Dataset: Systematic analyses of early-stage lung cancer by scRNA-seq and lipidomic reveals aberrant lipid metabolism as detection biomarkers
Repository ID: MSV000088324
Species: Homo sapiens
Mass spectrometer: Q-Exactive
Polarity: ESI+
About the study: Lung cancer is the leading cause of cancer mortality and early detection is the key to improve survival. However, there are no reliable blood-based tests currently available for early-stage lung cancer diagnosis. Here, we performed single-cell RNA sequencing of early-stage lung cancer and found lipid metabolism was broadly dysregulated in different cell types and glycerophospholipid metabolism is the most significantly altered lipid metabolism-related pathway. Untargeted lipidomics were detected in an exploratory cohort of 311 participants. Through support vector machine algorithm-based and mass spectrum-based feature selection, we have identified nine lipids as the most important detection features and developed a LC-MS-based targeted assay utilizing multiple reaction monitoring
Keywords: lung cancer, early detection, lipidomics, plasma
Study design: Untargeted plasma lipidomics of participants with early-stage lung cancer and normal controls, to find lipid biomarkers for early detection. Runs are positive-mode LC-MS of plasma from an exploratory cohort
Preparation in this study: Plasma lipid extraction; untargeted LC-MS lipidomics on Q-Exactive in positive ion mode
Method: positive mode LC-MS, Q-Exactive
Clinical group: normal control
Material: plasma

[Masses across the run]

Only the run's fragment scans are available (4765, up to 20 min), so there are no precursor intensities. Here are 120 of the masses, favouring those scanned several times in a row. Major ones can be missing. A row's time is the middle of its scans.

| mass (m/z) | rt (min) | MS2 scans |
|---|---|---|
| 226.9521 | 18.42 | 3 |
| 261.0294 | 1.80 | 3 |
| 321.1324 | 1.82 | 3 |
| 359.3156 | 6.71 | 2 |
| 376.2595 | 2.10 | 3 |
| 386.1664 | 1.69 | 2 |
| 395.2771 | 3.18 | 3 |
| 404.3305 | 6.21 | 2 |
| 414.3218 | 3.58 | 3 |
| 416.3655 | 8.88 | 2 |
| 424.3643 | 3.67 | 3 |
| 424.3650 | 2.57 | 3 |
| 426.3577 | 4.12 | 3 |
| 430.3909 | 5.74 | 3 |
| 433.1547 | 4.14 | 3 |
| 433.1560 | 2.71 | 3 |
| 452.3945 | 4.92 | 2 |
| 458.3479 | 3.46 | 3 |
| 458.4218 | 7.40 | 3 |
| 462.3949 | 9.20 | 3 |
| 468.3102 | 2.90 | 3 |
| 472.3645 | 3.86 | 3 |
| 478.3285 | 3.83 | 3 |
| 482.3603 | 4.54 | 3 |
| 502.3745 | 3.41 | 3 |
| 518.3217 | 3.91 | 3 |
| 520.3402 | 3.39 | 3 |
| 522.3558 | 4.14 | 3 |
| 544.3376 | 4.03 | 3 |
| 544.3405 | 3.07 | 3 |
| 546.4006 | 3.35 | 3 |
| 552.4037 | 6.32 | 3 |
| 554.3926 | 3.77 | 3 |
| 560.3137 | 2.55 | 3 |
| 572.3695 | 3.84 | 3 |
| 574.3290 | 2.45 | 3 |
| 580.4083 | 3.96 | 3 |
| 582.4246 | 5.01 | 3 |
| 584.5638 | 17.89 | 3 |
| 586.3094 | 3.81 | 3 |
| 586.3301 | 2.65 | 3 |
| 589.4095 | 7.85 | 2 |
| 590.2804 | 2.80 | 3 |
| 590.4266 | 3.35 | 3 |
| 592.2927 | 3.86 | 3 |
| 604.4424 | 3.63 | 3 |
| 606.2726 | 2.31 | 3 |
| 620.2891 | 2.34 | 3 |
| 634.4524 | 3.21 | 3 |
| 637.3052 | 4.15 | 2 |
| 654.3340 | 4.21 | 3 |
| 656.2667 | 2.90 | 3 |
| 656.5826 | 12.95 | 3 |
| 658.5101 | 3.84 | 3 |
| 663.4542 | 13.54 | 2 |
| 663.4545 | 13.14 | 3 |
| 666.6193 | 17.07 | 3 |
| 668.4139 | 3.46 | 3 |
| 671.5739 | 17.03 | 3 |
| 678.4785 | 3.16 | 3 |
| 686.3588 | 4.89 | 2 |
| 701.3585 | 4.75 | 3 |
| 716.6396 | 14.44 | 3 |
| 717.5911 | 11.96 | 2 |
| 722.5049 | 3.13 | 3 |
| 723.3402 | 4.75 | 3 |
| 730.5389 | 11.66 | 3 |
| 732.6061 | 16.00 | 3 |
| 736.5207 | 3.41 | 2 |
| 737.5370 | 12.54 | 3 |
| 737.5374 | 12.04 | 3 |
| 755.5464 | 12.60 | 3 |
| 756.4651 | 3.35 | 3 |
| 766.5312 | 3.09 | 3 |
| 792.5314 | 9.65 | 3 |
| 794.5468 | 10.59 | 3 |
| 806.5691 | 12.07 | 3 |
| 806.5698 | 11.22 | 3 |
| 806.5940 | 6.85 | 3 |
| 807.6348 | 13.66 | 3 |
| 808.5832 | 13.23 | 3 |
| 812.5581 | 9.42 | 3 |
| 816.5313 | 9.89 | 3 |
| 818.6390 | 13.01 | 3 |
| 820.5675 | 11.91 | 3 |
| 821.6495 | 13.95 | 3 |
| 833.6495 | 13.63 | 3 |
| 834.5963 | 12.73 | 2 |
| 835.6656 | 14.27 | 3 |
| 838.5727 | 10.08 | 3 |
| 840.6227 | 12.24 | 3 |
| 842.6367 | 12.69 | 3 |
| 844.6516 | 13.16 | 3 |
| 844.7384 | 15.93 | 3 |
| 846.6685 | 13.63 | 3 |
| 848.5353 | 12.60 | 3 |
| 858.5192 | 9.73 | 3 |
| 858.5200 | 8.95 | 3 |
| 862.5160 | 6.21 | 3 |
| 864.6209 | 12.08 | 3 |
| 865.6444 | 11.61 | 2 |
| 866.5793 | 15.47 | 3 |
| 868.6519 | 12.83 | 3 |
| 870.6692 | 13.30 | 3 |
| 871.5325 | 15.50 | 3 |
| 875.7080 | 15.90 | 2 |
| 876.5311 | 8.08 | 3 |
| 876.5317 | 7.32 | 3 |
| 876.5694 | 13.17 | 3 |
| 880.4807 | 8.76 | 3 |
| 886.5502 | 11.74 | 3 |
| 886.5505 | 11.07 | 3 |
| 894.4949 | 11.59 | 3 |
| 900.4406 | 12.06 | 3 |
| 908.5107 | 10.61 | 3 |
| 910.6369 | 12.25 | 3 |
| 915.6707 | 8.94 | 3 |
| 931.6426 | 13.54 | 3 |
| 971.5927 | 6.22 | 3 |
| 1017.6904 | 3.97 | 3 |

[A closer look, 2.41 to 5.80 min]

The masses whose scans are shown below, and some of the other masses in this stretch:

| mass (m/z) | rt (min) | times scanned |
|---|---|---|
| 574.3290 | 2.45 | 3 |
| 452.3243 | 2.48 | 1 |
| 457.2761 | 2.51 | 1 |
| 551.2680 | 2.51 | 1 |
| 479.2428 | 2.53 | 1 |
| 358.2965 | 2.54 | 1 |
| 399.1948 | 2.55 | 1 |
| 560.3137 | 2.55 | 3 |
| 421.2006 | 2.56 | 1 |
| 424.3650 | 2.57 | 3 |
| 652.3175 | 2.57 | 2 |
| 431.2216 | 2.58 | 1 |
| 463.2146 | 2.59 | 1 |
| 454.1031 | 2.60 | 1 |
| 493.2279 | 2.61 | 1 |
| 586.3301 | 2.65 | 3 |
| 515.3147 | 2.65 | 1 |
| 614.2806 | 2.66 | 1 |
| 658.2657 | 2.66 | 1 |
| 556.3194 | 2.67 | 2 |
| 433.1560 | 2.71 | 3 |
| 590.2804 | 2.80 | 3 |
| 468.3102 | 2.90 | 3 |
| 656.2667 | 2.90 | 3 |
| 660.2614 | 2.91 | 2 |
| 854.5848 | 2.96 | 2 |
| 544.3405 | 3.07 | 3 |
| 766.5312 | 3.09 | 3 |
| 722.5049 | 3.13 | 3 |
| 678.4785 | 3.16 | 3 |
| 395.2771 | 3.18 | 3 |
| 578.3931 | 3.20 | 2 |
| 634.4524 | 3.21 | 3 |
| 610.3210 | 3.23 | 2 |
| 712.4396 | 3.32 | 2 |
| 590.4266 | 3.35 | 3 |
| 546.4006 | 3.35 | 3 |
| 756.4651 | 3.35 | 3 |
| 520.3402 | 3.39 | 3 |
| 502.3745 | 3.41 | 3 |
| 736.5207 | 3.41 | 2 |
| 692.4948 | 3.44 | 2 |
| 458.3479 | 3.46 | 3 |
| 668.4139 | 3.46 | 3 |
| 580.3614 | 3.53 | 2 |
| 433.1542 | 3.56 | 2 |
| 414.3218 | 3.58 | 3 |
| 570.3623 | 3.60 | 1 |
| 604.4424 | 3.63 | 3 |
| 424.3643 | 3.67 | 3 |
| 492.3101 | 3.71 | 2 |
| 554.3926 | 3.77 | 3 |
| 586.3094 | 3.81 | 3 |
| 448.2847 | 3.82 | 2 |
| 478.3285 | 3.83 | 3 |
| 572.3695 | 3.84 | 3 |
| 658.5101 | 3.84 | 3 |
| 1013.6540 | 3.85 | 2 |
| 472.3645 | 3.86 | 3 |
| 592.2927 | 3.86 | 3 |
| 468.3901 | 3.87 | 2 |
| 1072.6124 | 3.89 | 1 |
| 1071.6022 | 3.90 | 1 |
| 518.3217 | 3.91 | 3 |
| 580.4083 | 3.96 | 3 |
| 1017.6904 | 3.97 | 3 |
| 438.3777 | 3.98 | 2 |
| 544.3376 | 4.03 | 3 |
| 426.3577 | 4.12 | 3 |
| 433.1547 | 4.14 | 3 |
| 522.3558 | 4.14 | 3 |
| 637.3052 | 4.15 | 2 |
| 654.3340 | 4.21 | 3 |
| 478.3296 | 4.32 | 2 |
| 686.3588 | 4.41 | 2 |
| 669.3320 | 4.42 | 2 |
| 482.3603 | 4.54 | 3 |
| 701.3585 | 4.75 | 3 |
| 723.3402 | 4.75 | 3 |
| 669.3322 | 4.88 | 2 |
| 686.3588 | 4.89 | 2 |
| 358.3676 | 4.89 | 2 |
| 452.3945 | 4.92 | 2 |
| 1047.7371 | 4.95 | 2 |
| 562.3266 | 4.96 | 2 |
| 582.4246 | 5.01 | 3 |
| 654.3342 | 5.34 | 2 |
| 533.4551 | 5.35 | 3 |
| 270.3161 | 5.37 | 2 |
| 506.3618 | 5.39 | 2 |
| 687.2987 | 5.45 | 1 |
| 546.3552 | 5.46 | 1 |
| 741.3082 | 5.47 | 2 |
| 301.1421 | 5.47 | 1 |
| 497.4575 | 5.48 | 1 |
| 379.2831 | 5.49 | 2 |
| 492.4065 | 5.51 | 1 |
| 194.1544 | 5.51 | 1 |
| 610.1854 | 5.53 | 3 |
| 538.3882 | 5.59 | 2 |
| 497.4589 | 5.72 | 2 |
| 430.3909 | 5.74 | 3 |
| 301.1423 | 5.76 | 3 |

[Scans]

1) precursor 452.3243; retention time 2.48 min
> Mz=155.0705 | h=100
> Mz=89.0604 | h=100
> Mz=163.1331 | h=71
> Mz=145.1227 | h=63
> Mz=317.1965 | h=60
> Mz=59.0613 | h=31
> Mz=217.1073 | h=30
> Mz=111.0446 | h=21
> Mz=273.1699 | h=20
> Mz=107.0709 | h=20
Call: [M+NH4]+ of C22H42O8; best candidate, uncertain: Bis[2-(2-butoxyethoxy)ethyl] hexandioate, CCCCOCCOCCOC(=O)CCCCC(=O)OCCOCCOCCCC. Estimated probability 0.55.
Fragment ions: 89.0604 C4H9O2+ | 107.0709 C4H11O3+ | 111.0446 C6H7O2+ | 145.1227 C8H17O2+ | 155.0705 C8H11O3+ | 163.1331 C8H19O3+ | 217.1073 C10H17O5+
Structure candidates for C22H42O8 [M+NH4]+, most likely first: Bis[2-(2-butoxyethoxy)ethyl] hexandioate, CCCCOCCOCCOC(=O)CCCCC(=O)OCCOCCOCCCC, p=55% | bis[2-(2-butoxyethoxy)ethyl] 2-propylpropanedioate, CCCCOCCOCCOC(=O)C(CCC)C(=O)OCCOCCOCCCC, p=3% | something else, p=42%

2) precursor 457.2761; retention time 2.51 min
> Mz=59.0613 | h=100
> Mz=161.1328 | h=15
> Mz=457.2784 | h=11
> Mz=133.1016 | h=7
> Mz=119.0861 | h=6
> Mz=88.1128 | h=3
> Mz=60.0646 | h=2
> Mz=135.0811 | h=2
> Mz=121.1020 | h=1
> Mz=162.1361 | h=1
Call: Elutes with scan 1, and together they fit one molecule, C22H42O8, as [M+NH4]+ there and [M+Na]+ here. That would make the ion C22H42NaO8+.

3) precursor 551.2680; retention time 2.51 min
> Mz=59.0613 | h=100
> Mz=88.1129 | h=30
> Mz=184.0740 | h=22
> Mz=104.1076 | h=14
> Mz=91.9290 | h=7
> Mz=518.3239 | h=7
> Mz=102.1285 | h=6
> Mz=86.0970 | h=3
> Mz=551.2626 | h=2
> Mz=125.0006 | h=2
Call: Small ions: 104.1076 C5H14NO+, 102.1285 C6H16N+, 88.1129 C5H14N+, 59.0613 C2H7N2+.

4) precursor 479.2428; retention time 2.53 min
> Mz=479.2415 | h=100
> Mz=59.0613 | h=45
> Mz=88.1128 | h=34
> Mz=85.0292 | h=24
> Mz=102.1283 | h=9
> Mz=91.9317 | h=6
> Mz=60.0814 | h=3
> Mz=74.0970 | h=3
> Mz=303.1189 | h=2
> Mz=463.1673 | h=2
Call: Small ions: 102.1283 C6H16N+, 88.1128 C5H14N+, 85.0292 C4H5O2+, 74.0970 C4H12N+, 60.0814 C3H10N+, 59.0613 C2H7N2+. Often a marker: 85.0292 (the acylcarnitine marker); isomers are possible.

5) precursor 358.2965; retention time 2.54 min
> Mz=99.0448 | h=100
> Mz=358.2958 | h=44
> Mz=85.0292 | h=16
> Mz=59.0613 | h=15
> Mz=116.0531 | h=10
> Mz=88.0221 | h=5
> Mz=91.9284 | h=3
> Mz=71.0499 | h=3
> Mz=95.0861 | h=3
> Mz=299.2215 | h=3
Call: The ion is C20H40NO4+. Estimated probability 1.00. Class: Fatty Acyls.
Fragment ions: 85.0292 C4H5O2+ | 99.0448 C5H7O2+ | 358.2958 C20H40NO4+ (precursor)

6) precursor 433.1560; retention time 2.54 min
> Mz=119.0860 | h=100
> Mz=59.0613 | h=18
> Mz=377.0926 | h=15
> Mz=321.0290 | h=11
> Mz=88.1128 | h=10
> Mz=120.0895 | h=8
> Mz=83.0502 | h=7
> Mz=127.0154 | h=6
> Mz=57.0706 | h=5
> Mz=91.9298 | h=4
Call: Small ions: 119.0860 C9H11+, 88.1128 C5H14N+, 59.0613 C2H7N2+.

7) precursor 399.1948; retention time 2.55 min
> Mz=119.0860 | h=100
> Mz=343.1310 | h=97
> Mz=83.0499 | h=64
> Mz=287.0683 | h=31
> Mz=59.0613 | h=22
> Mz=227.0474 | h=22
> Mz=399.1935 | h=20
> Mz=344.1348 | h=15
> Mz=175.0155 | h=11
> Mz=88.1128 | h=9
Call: Small ions: 119.0860 C9H11+, 88.1128 C5H14N+, 59.0613 C2H7N2+.

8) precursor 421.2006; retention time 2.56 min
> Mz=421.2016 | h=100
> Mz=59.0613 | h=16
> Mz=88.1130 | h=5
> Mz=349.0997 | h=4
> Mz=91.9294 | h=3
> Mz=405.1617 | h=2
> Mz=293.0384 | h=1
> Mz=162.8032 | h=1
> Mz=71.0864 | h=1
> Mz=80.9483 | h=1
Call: Small ions: 88.1130 C5H14N+, 71.0864 C5H11+, 59.0613 C2H7N2+.

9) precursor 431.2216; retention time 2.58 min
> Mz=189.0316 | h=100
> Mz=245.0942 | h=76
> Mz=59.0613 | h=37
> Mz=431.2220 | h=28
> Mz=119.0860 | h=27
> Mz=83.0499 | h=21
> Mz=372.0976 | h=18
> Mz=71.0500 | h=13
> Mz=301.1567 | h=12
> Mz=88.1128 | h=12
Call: Small ions: 119.0860 C9H11+, 88.1128 C5H14N+, 59.0613 C2H7N2+.

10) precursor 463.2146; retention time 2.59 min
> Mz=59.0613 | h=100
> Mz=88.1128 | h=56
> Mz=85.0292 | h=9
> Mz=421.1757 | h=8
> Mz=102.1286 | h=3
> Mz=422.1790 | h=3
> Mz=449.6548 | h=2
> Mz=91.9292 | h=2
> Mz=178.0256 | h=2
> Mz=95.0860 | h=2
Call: Small ions: 88.1128 C5H14N+, 85.0292 C4H5O2+, 59.0613 C2H7N2+.

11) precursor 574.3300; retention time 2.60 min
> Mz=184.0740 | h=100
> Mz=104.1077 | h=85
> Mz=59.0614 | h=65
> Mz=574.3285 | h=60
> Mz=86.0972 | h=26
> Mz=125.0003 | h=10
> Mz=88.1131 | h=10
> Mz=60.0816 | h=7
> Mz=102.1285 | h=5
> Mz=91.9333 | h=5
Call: Tentative composition C26H54ClNO8P+. This scan alone may not settle the call. Estimated probability 0.84.
Fragment ions: 60.0816 C3H10N+ | 86.0972 C5H12N+ | 88.1131 C5H14N+ | 102.1285 C6H16N+ | 104.1077 C5H14NO+ | 574.3285 C26H54ClNO8P+ (precursor)
Structure candidates for C26H54ClNO8P [M]+, most likely first: CCCCCCCCC(O)C(Cl)CCCCCCCC(=O)OC(CO)CO[P+]([O-])(O)OCC[N+](C)(C)C, p=10% | something else, p=90%

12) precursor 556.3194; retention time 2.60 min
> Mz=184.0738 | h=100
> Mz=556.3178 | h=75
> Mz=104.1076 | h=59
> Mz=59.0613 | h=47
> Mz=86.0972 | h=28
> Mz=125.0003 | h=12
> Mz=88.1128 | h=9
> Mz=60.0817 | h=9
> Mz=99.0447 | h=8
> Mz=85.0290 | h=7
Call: Small ions: 104.1076 C5H14NO+, 88.1128 C5H14N+, 86.0972 C5H12N+, 85.0290 C4H5O2+, 60.0817 C3H10N+, 59.0613 C2H7N2+. Often a marker: 104.1076 (choline); isomers are possible.

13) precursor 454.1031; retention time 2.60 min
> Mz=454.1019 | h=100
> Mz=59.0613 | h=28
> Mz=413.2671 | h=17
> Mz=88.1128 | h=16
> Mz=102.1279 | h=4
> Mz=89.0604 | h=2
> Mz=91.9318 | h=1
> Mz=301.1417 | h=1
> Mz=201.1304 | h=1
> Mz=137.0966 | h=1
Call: Small ions: 102.1279 C6H16N+, 89.0604 C4H9O2+, 88.1128 C5H14N+, 59.0613 C2H7N2+.

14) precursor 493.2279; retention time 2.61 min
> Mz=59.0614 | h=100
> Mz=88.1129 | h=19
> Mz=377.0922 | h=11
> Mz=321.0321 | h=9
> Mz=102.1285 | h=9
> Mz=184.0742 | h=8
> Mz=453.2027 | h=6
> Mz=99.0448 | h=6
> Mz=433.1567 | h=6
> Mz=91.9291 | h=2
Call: Small ions: 102.1285 C6H16N+, 88.1129 C5H14N+, 59.0614 C2H7N2+.

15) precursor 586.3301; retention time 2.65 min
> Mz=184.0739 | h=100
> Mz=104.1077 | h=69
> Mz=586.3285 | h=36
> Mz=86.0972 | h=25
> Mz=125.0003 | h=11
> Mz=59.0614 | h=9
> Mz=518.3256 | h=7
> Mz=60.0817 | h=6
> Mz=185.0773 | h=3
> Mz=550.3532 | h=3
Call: Small ions: 104.1077 C5H14NO+, 86.0972 C5H12N+, 60.0817 C3H10N+, 59.0614 C2H7N2+. Often a marker: 104.1077 (choline); isomers are possible.

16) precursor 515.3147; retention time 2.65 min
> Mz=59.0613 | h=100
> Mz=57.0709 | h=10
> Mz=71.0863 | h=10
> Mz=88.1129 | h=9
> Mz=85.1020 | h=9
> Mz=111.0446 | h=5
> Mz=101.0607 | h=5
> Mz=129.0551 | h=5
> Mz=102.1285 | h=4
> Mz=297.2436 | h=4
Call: Tentative composition C29H48KO5+. This ion alone may not settle the call. Some main peaks are unassigned, so the spectrum may be mixed.

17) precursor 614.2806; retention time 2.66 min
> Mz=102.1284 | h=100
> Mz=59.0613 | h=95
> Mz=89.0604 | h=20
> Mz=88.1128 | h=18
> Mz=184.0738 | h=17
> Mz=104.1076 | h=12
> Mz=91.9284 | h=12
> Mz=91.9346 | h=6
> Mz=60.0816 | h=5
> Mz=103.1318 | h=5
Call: Small ions: 104.1076 C5H14NO+, 102.1284 C6H16N+, 89.0604 C4H9O2+, 88.1128 C5H14N+, 59.0613 C2H7N2+. Often a marker: 89.0604 (polyethylene glycol unit); isomers are possible.

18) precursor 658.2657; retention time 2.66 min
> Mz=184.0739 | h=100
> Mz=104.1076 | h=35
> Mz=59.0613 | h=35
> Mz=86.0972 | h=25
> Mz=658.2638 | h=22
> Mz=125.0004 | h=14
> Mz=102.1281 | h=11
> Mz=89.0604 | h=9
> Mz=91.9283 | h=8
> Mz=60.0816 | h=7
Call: Small ions: 104.1076 C5H14NO+, 102.1281 C6H16N+, 89.0604 C4H9O2+, 86.0972 C5H12N+, 60.0816 C3H10N+, 59.0613 C2H7N2+. Often a marker: 104.1076 (choline); isomers are possible.

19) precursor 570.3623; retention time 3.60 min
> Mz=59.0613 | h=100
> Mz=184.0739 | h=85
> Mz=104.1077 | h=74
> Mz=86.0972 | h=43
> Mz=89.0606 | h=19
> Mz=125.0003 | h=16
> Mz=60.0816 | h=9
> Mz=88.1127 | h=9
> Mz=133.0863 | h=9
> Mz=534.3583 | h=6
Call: Small ions: 104.1077 C5H14NO+, 89.0606 C4H9O2+, 88.1127 C5H14N+, 86.0972 C5H12N+, 60.0816 C3H10N+, 59.0613 C2H7N2+. Often a marker: 104.1077 (choline), 89.0606 (polyethylene glycol unit); isomers are possible.

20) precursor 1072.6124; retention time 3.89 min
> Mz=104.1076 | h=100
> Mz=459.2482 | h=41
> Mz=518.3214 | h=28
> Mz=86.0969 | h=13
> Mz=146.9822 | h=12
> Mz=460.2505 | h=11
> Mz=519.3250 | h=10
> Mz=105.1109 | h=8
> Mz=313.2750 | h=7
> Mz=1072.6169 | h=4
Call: Small ions: 104.1076 C5H14NO+, 86.0969 C5H12N+. Often a marker: 104.1076 (choline); isomers are possible.

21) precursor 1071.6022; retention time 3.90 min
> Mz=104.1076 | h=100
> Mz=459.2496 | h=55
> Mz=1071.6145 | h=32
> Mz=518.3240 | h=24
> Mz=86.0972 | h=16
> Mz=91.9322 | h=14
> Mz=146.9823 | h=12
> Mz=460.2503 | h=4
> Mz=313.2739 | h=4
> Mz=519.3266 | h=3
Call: Small ions: 104.1076 C5H14NO+, 86.0972 C5H12N+. Often a marker: 104.1076 (choline); isomers are possible.

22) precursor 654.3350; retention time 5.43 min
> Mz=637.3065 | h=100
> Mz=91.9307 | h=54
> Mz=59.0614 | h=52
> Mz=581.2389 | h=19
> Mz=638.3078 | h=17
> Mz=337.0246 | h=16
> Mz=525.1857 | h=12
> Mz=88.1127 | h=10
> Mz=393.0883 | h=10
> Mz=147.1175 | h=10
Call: [M+NH4]+ of C33H50O8P2; best candidate, uncertain: CC(C)(C)c1ccc(OP2(=O)OCC3(CO2)COP(=O)(Oc2ccc(C(C)(C)C)cc2C(C)(C)C)OC3)c(C(C)(C)C)c1. This scan alone may not settle the call. Estimated probability 0.65.
Fragment ions: 147.1175 C11H15+ | 393.0883 C15H23O8P2+ | 525.1857 C25H35O8P2+ | 637.3065 C33H51O8P2+ (loss of NH3)
Structure candidates for C33H50O8P2 [M+NH4]+, most likely first: CC(C)(C)c1ccc(OP2(=O)OCC3(CO2)COP(=O)(Oc2ccc(C(C)(C)C)cc2C(C)(C)C)OC3)c(C(C)(C)C)c1, p=65% | something else, p=35%

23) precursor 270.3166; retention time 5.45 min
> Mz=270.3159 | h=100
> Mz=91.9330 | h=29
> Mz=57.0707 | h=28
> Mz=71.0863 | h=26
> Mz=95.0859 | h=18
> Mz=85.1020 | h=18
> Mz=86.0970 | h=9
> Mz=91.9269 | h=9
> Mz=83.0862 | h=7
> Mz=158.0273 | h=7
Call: Tentative composition C18H40N+.

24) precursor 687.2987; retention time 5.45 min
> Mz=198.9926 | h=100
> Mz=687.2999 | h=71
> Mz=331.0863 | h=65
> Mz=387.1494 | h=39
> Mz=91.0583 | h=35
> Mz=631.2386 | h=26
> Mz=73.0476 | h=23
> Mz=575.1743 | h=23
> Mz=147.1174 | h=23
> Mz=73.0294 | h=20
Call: Losses from the precursor: C4H8 to 631.2386. Small ions: 147.1174 C11H15+, 73.0294 C3H5O2+.

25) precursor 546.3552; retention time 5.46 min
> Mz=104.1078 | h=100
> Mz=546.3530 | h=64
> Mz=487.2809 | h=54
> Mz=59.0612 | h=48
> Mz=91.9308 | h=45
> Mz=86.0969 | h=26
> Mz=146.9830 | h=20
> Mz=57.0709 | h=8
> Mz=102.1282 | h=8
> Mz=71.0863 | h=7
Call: Tentatively the lipid LPC 18:0 (C26H54NO7P, [M+Na]+). Estimated probability 0.70.
Fragment ions: 57.0709 C4H9+ | 71.0863 C5H11+ | 86.0969 C5H12N+ | 102.1282 C6H16N+ | 104.1078 C5H14NO+ | 146.9830 C2H5NaO4P+ | 487.2809 C23H45NaO7P+ (loss of C3H9N) | 546.3530 C26H54NNaO7P+ (precursor)

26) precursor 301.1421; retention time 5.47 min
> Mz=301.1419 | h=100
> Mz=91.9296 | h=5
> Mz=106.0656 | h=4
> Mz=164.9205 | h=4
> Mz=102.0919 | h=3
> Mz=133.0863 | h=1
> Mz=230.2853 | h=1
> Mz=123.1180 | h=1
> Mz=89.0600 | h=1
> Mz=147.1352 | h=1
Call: Small ions: 123.1180 C9H15+, 106.0656 C7H8N+, 89.0600 C4H9O2+. Often a marker: 89.0600 (polyethylene glycol unit); isomers are possible.

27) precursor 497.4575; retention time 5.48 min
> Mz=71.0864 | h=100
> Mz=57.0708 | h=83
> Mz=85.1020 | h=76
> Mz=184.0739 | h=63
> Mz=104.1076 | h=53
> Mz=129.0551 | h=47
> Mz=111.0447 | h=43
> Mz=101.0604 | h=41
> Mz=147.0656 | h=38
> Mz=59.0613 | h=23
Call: Small ions: 104.1076 C5H14NO+, 85.1020 C6H13+, 71.0864 C5H11+, 59.0613 C2H7N2+, 57.0708 C4H9+. Often a marker: 104.1076 (choline); isomers are possible.

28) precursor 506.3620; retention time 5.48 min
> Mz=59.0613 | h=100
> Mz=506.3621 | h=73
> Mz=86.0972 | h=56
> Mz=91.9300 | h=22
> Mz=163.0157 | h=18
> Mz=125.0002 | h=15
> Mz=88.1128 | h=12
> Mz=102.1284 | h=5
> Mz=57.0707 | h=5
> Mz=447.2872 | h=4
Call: Tentative composition C26H53NO6P+. This scan alone may not settle the call.

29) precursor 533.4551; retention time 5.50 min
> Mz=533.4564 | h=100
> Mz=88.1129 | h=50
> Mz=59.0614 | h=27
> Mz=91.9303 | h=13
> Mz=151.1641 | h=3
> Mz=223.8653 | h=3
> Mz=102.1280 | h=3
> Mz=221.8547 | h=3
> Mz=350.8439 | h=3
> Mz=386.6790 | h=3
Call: The ion is C32H62NaO4+. This ion alone may not settle the call.

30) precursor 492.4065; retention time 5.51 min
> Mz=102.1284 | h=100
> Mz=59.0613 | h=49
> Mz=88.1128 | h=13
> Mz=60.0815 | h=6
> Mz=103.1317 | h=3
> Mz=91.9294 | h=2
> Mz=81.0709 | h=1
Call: Tentative composition C30H54NO4+. Estimated probability 0.65.
Fragment ions: 60.0815 C3H10N+ | 88.1128 C5H14N+ | 102.1284 C6H16N+

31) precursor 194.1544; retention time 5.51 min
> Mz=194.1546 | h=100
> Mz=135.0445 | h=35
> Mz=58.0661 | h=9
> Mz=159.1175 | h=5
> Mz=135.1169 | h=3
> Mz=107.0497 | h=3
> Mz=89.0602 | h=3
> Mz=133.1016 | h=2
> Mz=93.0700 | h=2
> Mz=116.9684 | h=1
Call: Likely formula C12H19NO ([M+H]+, ion C12H20NO+).

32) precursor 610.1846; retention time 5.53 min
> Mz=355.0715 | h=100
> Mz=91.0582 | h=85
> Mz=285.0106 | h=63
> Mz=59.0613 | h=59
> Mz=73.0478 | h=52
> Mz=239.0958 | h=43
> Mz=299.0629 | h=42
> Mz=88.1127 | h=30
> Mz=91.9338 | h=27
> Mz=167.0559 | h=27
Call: Reads as siloxane background ion. Estimated probability 0.95.

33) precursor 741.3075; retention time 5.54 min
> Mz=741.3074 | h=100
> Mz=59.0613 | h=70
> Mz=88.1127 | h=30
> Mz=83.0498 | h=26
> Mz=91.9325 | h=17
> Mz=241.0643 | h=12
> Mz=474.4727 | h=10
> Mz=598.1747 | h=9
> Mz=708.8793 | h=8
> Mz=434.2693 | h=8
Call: Small ions: 88.1127 C5H14N+, 59.0613 C2H7N2+.

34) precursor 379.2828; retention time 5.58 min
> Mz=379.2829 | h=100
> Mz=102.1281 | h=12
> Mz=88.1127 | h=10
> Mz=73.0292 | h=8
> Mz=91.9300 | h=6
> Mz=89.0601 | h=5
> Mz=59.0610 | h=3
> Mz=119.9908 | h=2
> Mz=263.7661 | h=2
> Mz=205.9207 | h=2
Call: Small ions: 102.1281 C6H16N+, 89.0601 C4H9O2+, 88.1127 C5H14N+, 73.0292 C3H5O2+, 59.0610 C2H7N2+. Often a marker: 89.0601 (polyethylene glycol unit); isomers are possible.

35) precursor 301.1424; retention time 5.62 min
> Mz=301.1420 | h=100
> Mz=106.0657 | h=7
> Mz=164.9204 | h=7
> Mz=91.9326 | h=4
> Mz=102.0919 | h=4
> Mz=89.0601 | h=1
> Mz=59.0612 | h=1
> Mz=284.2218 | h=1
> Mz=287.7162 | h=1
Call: Small ions: 106.0657 C7H8N+, 89.0601 C4H9O2+, 59.0612 C2H7N2+. Often a marker: 89.0601 (polyethylene glycol unit); isomers are possible.

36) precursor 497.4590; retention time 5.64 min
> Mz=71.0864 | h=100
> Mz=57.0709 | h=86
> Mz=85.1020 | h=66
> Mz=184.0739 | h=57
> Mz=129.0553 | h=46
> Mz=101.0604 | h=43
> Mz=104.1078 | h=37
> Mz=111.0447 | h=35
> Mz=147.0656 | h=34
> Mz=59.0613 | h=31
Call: Small ions: 104.1078 C5H14NO+, 85.1020 C6H13+, 71.0864 C5H11+, 59.0613 C2H7N2+, 57.0709 C4H9+. Often a marker: 104.1078 (choline); isomers are possible.

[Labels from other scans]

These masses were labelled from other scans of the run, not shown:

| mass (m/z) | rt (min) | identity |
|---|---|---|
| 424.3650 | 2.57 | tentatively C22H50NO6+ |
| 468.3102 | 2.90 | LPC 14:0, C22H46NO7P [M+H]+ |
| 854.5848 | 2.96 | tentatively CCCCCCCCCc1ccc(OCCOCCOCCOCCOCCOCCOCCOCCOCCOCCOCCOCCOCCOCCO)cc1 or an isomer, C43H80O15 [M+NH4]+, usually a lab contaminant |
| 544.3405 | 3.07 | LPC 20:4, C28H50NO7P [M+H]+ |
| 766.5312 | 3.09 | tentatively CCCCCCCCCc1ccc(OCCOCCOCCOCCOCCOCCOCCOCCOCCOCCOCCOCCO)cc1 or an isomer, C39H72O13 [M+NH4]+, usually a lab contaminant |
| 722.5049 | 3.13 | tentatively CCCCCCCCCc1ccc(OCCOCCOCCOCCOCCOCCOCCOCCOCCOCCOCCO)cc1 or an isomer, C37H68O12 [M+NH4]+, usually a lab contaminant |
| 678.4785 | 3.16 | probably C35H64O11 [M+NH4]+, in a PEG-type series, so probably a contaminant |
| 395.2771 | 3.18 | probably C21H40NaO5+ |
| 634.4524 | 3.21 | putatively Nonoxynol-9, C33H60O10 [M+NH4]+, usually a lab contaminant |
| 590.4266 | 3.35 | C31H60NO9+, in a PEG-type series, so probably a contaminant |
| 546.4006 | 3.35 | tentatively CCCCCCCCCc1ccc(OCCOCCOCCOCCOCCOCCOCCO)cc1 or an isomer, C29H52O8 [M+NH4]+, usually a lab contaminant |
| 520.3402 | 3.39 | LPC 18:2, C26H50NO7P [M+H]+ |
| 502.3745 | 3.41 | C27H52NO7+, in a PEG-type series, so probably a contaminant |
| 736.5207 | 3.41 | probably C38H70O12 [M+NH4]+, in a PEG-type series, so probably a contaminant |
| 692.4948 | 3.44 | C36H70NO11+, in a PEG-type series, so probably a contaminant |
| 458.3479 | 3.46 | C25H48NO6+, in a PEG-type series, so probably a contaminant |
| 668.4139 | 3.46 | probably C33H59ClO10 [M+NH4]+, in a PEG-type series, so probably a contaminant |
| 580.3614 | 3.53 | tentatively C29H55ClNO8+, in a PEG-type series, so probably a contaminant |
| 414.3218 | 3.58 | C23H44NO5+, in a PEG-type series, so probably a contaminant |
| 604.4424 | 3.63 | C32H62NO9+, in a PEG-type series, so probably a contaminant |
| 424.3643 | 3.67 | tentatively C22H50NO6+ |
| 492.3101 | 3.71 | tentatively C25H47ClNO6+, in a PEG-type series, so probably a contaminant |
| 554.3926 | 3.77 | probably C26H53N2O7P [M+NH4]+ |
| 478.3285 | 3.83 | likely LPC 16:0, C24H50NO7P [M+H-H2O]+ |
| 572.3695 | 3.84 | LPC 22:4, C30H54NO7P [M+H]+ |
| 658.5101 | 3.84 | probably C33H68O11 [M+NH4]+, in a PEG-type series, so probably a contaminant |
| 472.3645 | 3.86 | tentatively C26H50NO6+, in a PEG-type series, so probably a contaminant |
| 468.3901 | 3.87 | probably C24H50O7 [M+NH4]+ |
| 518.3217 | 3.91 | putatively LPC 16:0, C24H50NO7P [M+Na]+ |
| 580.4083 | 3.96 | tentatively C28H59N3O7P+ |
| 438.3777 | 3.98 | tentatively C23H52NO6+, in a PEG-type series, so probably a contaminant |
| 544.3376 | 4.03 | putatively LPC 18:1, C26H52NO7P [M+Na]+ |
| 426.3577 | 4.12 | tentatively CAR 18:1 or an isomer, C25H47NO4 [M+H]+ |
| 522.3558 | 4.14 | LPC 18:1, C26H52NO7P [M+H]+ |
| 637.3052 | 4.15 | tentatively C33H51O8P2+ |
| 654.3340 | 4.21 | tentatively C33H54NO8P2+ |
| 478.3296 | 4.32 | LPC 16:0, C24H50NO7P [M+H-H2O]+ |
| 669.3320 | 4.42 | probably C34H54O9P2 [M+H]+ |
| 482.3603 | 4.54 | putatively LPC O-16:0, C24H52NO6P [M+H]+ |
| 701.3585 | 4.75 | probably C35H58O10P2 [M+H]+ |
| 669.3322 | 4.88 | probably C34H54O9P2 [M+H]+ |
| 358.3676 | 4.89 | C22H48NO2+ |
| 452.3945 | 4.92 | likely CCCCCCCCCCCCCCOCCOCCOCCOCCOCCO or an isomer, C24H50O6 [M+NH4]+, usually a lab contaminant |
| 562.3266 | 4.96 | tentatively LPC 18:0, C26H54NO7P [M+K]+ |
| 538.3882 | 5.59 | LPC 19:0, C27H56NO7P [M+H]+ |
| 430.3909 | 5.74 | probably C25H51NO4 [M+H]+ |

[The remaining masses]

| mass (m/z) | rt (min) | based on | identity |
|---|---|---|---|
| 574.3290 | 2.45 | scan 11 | tentatively C26H54ClNO8P+ |
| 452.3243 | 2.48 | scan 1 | tentatively Bis[2-(2-butoxyethoxy)ethyl] hexandioate, C22H42O8 [M+NH4]+, usually a lab contaminant |
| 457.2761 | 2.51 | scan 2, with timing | probably [M+Na]+ of the molecule that gives 452.3243 (tentatively Bis[2-(2-butoxyethoxy)ethyl] hexandioate), usually a lab contaminant |
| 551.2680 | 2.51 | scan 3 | not assigned |
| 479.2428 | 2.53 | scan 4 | not assigned |
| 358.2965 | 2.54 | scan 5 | C20H40NO4+ |
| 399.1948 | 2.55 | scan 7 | not assigned |
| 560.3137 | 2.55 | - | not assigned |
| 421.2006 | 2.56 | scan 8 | not assigned |
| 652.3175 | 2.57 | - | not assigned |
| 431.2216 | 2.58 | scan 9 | not assigned |
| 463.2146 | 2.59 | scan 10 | not assigned |
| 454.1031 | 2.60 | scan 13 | not assigned |
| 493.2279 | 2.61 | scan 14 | not assigned |
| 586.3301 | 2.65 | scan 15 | not assigned |
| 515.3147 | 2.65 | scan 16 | tentatively C29H48KO5+ (the spectrum may be mixed) |
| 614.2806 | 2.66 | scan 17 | not assigned |
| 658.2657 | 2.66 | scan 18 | not assigned |
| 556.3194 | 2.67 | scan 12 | not assigned |
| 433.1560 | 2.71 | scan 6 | not assigned |
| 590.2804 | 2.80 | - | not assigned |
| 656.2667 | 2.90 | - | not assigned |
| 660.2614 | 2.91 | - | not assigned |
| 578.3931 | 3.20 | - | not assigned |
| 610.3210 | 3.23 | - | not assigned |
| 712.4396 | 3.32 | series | probably an ethoxylated polymer, one of a series 44.026 Da apart in neutral mass |
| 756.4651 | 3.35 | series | probably an ethoxylated polymer, one of a series 44.026 Da apart in neutral mass |
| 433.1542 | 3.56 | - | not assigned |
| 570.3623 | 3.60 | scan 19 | not assigned |
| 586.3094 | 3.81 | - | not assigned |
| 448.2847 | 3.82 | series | probably an ethoxylated polymer, one of a series 44.026 Da apart in neutral mass |
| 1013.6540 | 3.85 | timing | probably [2M+Na]+ of the molecule that gives 518.3217 (putatively LPC 16:0) |
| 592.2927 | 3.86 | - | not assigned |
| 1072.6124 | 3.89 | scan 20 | not assigned |
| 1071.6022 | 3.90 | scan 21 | not assigned |
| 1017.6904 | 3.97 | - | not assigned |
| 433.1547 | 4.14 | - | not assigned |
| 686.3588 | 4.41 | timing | probably [M+NH4]+ of the molecule that gives 669.3320 (C34H54O9P2) |
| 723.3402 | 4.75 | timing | probably [M+Na]+ of the molecule that gives 701.3585 (C35H58O10P2) |
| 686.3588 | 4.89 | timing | probably [M+NH4]+ of the molecule that gives 669.3322 (C34H54O9P2) |
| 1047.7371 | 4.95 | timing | probably [2M+H]+ of the molecule that gives 562.3266 (tentatively LPC 18:0) |
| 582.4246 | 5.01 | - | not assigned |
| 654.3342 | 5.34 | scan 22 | tentatively CC(C)(C)c1ccc(OP2(=O)OCC3(CO2)COP(=O)(Oc2ccc(C(C)(C)C)cc2C(C)(C)C)OC3)c(C(C)(C)C)c1, C33H50O8P2 [M+NH4]+, usually a lab contaminant |
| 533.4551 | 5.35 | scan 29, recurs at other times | probably C32H62NaO4+ (perhaps background, or a peak's tail) |
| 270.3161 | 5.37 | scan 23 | tentatively C18H40N+ |
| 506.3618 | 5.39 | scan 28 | tentatively C26H53NO6P+ |
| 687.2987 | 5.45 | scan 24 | not assigned |
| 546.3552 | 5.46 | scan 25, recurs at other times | tentatively LPC 18:0, C26H54NO7P [M+Na]+ (perhaps background, or a peak's tail) |
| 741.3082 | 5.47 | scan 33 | not assigned |
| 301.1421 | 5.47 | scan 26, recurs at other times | not assigned (perhaps background, or a peak's tail) |
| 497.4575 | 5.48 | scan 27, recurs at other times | not assigned (perhaps background, or a peak's tail) |
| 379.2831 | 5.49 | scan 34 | not assigned |
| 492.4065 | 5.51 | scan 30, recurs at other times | tentatively C30H54NO4+ (perhaps background, or a peak's tail) |
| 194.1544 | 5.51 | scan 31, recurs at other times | probably C12H19NO [M+H]+ (perhaps background, or a peak's tail) |
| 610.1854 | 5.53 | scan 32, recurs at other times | probably a siloxane background ion (perhaps background, or a peak's tail) |
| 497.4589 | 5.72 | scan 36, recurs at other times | not assigned (perhaps background, or a peak's tail) |
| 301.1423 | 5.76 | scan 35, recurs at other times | not assigned (perhaps background, or a peak's tail) |

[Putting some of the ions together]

- At 2.48 min, 2 masses probably come from one molecule, tentatively Bis[2-(2-butoxyethoxy)ethyl] hexandioate (C22H42O8), usually a lab contaminant: 452.3243 [M+NH4]+ and 457.2761 [M+Na]+.
- At 3.91 min, 2 masses probably come from one molecule, putatively LPC 16:0 (C24H50NO7P): 518.3217 [M+Na]+ and 1013.6540 [2M+Na]+.
- At 4.42 min, 2 masses probably come from one molecule, C34H54O9P2: 669.3320 [M+H]+ and 686.3588 [M+NH4]+.
- At 4.75 min, 2 masses probably come from one molecule, C35H58O10P2: 701.3585 [M+H]+ and 723.3402 [M+Na]+.
- At 4.88 min, 2 masses probably come from one molecule, C34H54O9P2: 669.3322 [M+H]+ and 686.3588 [M+NH4]+.
- At 4.96 min, 2 masses probably come from one molecule, tentatively LPC 18:0 (C26H54NO7P): 562.3266 [M+K]+ and 1047.7371 [2M+H]+.